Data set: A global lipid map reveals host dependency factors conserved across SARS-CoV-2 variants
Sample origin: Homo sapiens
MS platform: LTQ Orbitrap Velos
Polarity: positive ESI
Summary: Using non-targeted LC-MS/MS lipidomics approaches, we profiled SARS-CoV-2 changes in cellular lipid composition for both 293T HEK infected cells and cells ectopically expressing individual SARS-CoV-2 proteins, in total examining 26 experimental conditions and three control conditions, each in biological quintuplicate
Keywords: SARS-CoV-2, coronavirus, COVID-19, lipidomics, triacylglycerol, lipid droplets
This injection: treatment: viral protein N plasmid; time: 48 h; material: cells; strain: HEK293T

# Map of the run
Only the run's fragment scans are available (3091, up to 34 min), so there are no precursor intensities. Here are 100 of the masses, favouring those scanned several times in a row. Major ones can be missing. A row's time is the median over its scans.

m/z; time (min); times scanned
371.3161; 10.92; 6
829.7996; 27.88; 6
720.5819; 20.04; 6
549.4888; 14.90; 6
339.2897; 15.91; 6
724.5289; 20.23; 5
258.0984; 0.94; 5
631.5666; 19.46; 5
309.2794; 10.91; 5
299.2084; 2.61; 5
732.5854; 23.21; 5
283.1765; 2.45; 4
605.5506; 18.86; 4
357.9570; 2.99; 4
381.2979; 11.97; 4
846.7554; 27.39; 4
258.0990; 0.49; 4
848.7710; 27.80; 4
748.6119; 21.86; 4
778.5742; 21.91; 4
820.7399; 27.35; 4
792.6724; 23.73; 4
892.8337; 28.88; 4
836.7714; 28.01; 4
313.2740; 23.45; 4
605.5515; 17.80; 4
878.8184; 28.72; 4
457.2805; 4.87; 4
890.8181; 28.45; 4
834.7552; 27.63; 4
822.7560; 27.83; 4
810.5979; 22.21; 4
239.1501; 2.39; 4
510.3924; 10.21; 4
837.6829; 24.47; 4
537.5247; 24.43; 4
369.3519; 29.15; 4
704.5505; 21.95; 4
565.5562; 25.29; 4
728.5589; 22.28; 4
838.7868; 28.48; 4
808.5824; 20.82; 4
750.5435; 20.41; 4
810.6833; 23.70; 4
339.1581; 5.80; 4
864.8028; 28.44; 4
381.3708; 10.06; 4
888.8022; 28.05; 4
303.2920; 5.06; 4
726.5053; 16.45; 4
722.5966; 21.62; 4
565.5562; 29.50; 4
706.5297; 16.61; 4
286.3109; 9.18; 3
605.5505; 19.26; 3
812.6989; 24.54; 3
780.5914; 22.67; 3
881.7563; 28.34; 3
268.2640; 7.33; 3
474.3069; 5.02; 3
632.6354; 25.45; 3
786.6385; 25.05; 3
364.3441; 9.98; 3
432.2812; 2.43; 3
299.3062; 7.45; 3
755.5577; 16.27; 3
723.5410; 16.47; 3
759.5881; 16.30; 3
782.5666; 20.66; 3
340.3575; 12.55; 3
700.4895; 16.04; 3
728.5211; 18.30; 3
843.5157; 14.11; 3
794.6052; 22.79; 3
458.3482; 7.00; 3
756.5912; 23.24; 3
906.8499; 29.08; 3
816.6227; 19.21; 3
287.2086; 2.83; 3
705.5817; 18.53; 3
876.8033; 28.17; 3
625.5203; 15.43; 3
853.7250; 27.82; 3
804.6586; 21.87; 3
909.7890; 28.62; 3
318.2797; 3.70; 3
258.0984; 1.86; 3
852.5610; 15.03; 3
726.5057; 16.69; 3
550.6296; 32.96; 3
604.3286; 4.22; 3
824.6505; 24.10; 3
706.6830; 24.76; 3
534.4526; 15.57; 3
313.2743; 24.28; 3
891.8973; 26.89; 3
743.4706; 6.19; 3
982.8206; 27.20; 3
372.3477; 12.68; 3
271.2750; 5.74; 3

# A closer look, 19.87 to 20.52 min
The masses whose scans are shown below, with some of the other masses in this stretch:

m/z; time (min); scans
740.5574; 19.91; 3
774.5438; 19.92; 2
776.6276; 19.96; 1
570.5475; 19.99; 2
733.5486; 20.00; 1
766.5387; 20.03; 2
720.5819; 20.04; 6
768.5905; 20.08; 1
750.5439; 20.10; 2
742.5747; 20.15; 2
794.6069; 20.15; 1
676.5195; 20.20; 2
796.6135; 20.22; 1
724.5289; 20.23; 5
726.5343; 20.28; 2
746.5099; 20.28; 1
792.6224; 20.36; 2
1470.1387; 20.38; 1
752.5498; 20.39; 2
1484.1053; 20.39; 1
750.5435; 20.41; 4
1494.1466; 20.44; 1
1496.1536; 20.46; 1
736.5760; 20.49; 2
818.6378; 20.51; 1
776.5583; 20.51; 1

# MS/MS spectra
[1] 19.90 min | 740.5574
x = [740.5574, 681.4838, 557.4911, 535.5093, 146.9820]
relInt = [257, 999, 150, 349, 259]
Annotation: Tentatively the lipid PC O-32:1 (C40H80NO7P, [M+Na]+). Confidence 0.55.
Assigned peaks: 146.9820 C2H5NaO4P+ | 535.5093 C35H67O3+ | 557.4911 C35H66NaO3+ (C5H14NO4P lost) | 681.4838 C37H71NaO7P+ (C3H9N lost) | 740.5574 C40H80NNaO7P+ (precursor)

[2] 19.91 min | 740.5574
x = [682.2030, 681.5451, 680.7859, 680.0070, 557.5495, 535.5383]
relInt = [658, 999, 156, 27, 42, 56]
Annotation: Tentatively the lipid PC O-32:1 (C40H80NO7P, [M+Na]+). A better scan would help confirm this. Confidence 0.51.
Assigned peaks: 557.5495 C35H73O4+ (C5H7NNaO3P lost)

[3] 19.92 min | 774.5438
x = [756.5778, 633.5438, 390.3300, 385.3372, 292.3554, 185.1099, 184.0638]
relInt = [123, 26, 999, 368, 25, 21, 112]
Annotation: Tentative composition C45H77NO7P+. A better scan would help confirm this. Confidence 0.80.

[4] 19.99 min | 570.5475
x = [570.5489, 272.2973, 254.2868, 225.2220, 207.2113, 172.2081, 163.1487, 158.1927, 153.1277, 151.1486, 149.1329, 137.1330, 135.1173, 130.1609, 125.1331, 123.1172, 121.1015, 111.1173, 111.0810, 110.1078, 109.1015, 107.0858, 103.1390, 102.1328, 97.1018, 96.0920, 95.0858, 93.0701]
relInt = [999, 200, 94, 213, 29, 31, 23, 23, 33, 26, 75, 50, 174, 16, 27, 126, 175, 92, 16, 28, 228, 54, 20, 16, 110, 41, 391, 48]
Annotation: Low-mass fragments fit 163.1487 C12H19+, 153.1277 C10H17O+, 151.1486 C11H19+, 149.1329 C11H17+, 137.1330 C10H17+, 135.1173 C10H15+, 125.1331 C9H17+, 123.1172 C9H15+, 121.1015 C9H13+, 111.1173 C8H15+, 109.1015 C8H13+, 107.0858 C8H11+, 97.1018 C7H13+, 95.0858 C7H11+, 93.0701 C7H9+. Tentative formulas, best first: C35H72NO4+ 0.48. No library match.

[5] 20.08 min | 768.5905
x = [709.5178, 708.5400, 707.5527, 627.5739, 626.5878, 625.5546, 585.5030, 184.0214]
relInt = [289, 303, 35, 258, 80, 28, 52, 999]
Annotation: Tentative composition C44H83NO7P+. Much of the strong signal is not assigned to this ion.

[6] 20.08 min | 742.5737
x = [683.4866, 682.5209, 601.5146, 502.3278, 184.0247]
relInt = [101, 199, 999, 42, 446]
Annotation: Tentative composition C42H81NO7P+. A better scan would help confirm this.

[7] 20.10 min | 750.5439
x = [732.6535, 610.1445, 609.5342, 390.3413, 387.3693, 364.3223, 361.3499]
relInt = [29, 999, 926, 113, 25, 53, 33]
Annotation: Tentative composition C43H77NO7P+. A better scan would help confirm this.

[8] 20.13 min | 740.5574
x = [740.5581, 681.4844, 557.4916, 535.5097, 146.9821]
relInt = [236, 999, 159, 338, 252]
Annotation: Tentatively the lipid PC O-32:1 (C40H80NO7P, [M+Na]+). Confidence 0.55.
Assigned peaks: 146.9821 C2H5NaO4P+ | 535.5097 C35H67O3+ | 557.4916 C35H66NaO3+ (C5H14NO4P lost) | 681.4844 C37H71NaO7P+ (C3H9N lost) | 740.5581 C40H80NNaO7P+ (precursor)

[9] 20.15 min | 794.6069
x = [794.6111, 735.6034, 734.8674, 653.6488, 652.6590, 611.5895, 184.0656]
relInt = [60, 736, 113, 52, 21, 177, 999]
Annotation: Tentative composition C46H85NO7P+. Confidence 0.63.

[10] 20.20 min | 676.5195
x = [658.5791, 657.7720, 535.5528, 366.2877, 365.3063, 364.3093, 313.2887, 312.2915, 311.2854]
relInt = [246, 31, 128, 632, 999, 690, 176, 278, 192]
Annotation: Tentative composition C37H73NO7P+. The selected precursor is its M+2 isotope peak.

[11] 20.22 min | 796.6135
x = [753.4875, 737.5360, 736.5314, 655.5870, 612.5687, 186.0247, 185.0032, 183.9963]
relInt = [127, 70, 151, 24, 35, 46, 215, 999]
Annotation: Tentative composition C46H85NO7P+. The selected precursor is its M+2 isotope peak.

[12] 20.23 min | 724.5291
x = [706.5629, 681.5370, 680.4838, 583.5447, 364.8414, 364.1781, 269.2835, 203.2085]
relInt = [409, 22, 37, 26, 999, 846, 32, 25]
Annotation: Tentative composition C41H75NO7P+. A better scan would help confirm this. Much of the strong signal is not assigned to this ion.

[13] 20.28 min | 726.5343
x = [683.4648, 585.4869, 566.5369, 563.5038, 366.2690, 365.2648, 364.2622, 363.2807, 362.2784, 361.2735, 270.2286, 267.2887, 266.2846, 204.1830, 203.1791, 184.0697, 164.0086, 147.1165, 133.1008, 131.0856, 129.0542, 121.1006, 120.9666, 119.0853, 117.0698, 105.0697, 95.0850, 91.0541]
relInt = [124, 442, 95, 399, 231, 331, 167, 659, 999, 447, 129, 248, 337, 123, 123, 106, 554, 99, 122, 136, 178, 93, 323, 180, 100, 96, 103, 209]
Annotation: The ion is C41H75NO7P+. Confidence 0.91. Class: Glycerophospholipids. The selected precursor is its M+2 isotope peak.

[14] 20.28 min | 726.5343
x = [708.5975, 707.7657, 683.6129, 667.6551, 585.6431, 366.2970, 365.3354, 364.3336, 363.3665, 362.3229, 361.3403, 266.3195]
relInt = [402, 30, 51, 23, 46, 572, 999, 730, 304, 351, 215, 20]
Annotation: Tentative composition C41H75NO7P+. The selected precursor is its M+2 isotope peak.

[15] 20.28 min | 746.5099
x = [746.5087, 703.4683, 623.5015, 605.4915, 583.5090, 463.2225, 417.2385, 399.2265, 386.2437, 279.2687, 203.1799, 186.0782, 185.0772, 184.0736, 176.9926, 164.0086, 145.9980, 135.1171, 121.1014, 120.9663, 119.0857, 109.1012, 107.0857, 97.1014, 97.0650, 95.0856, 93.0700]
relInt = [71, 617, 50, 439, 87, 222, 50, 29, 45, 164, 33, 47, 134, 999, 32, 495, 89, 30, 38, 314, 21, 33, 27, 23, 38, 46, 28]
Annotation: Tentative composition C41H74NNaO7P+. Confidence 0.72. Class: Glycerophospholipids.
Assigned peaks: 95.0856 C7H11+ | 145.9980 C2H6NNaO3P+ | 164.0086 C2H8NNaO4P+ | 279.2687 C19H35O+ | 386.2437 C18H38NNaO4P+ | 417.2385 C19H39NaO6P+ | 463.2225 C23H37NaO6P+ | 583.5090 C39H67O3+ (C2H7NNaO4P lost) | 703.4683 C39H69NaO7P+ (C2H5N lost) | 746.5087 C41H74NNaO7P+ (precursor)

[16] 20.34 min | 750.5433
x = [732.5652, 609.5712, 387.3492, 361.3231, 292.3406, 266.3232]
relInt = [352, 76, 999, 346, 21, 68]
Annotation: Tentative composition C43H77NO7P+. A better scan would help confirm this. Confidence 0.80.
Assigned peaks: 387.3492 C26H45NO+•

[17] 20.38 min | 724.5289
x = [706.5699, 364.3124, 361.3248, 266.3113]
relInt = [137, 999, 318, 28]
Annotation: The ion is C41H75NO7P+. Confidence 0.97. Class: Glycerophospholipids. A better scan would help confirm this.

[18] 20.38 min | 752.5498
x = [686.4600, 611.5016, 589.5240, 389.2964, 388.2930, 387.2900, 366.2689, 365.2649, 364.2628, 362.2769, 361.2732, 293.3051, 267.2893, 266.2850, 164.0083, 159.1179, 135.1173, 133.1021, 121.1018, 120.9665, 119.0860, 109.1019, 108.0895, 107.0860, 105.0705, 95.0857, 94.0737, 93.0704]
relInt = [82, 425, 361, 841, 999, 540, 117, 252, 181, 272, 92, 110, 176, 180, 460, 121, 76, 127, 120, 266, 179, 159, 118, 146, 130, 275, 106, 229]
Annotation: Low-mass fragments fit 135.1173 C10H15+, 121.1018 C9H13+, 119.0860 C9H11+, 107.0860 C8H11+, 105.0705 C8H9+, 95.0857 C7H11+, 93.0704 C7H9+. No formula scored well. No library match.

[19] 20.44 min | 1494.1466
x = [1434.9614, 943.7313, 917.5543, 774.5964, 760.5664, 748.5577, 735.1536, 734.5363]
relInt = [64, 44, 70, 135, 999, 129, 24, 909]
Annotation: Tentative composition C80H164N2NaO16P2+. Another ion of the same compound would help confirm this. Much of the strong signal is not assigned to this ion.

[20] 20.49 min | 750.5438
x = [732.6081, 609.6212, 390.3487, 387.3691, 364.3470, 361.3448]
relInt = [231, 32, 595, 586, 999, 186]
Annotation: Tentative composition C43H77NO7P+. A better scan would help confirm this.

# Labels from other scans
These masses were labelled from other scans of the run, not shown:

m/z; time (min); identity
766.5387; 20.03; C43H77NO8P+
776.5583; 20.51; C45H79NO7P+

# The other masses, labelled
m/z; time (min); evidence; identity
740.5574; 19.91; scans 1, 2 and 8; tentatively PC O-32:1, C40H80NO7P [M+Na]+
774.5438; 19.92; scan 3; tentatively C45H77NO7P+
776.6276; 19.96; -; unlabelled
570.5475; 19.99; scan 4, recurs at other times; unlabelled (perhaps background, or a peak's tail)
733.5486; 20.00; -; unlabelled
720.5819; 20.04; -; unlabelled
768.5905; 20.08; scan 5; tentatively C44H83NO7P+ (the spectrum may be mixed)
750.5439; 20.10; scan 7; tentatively C43H77NO7P+
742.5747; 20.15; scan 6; tentatively C42H81NO7P+
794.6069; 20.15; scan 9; tentatively C46H85NO7P+
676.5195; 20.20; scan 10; perhaps an isotope peak of C37H73NO7P+
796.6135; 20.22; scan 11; perhaps an isotope peak of C46H85NO7P+
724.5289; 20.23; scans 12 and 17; tentatively C41H75NO7P+ (the spectrum may be mixed)
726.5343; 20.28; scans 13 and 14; perhaps an isotope peak of C41H75NO7P+
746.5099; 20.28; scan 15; tentatively C41H74NNaO7P+
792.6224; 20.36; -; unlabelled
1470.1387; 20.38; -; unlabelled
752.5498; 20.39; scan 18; unlabelled
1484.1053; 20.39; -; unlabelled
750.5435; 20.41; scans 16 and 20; tentatively C43H77NO7P+
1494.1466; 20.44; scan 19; tentatively C80H164N2NaO16P2+ (the spectrum may be mixed)
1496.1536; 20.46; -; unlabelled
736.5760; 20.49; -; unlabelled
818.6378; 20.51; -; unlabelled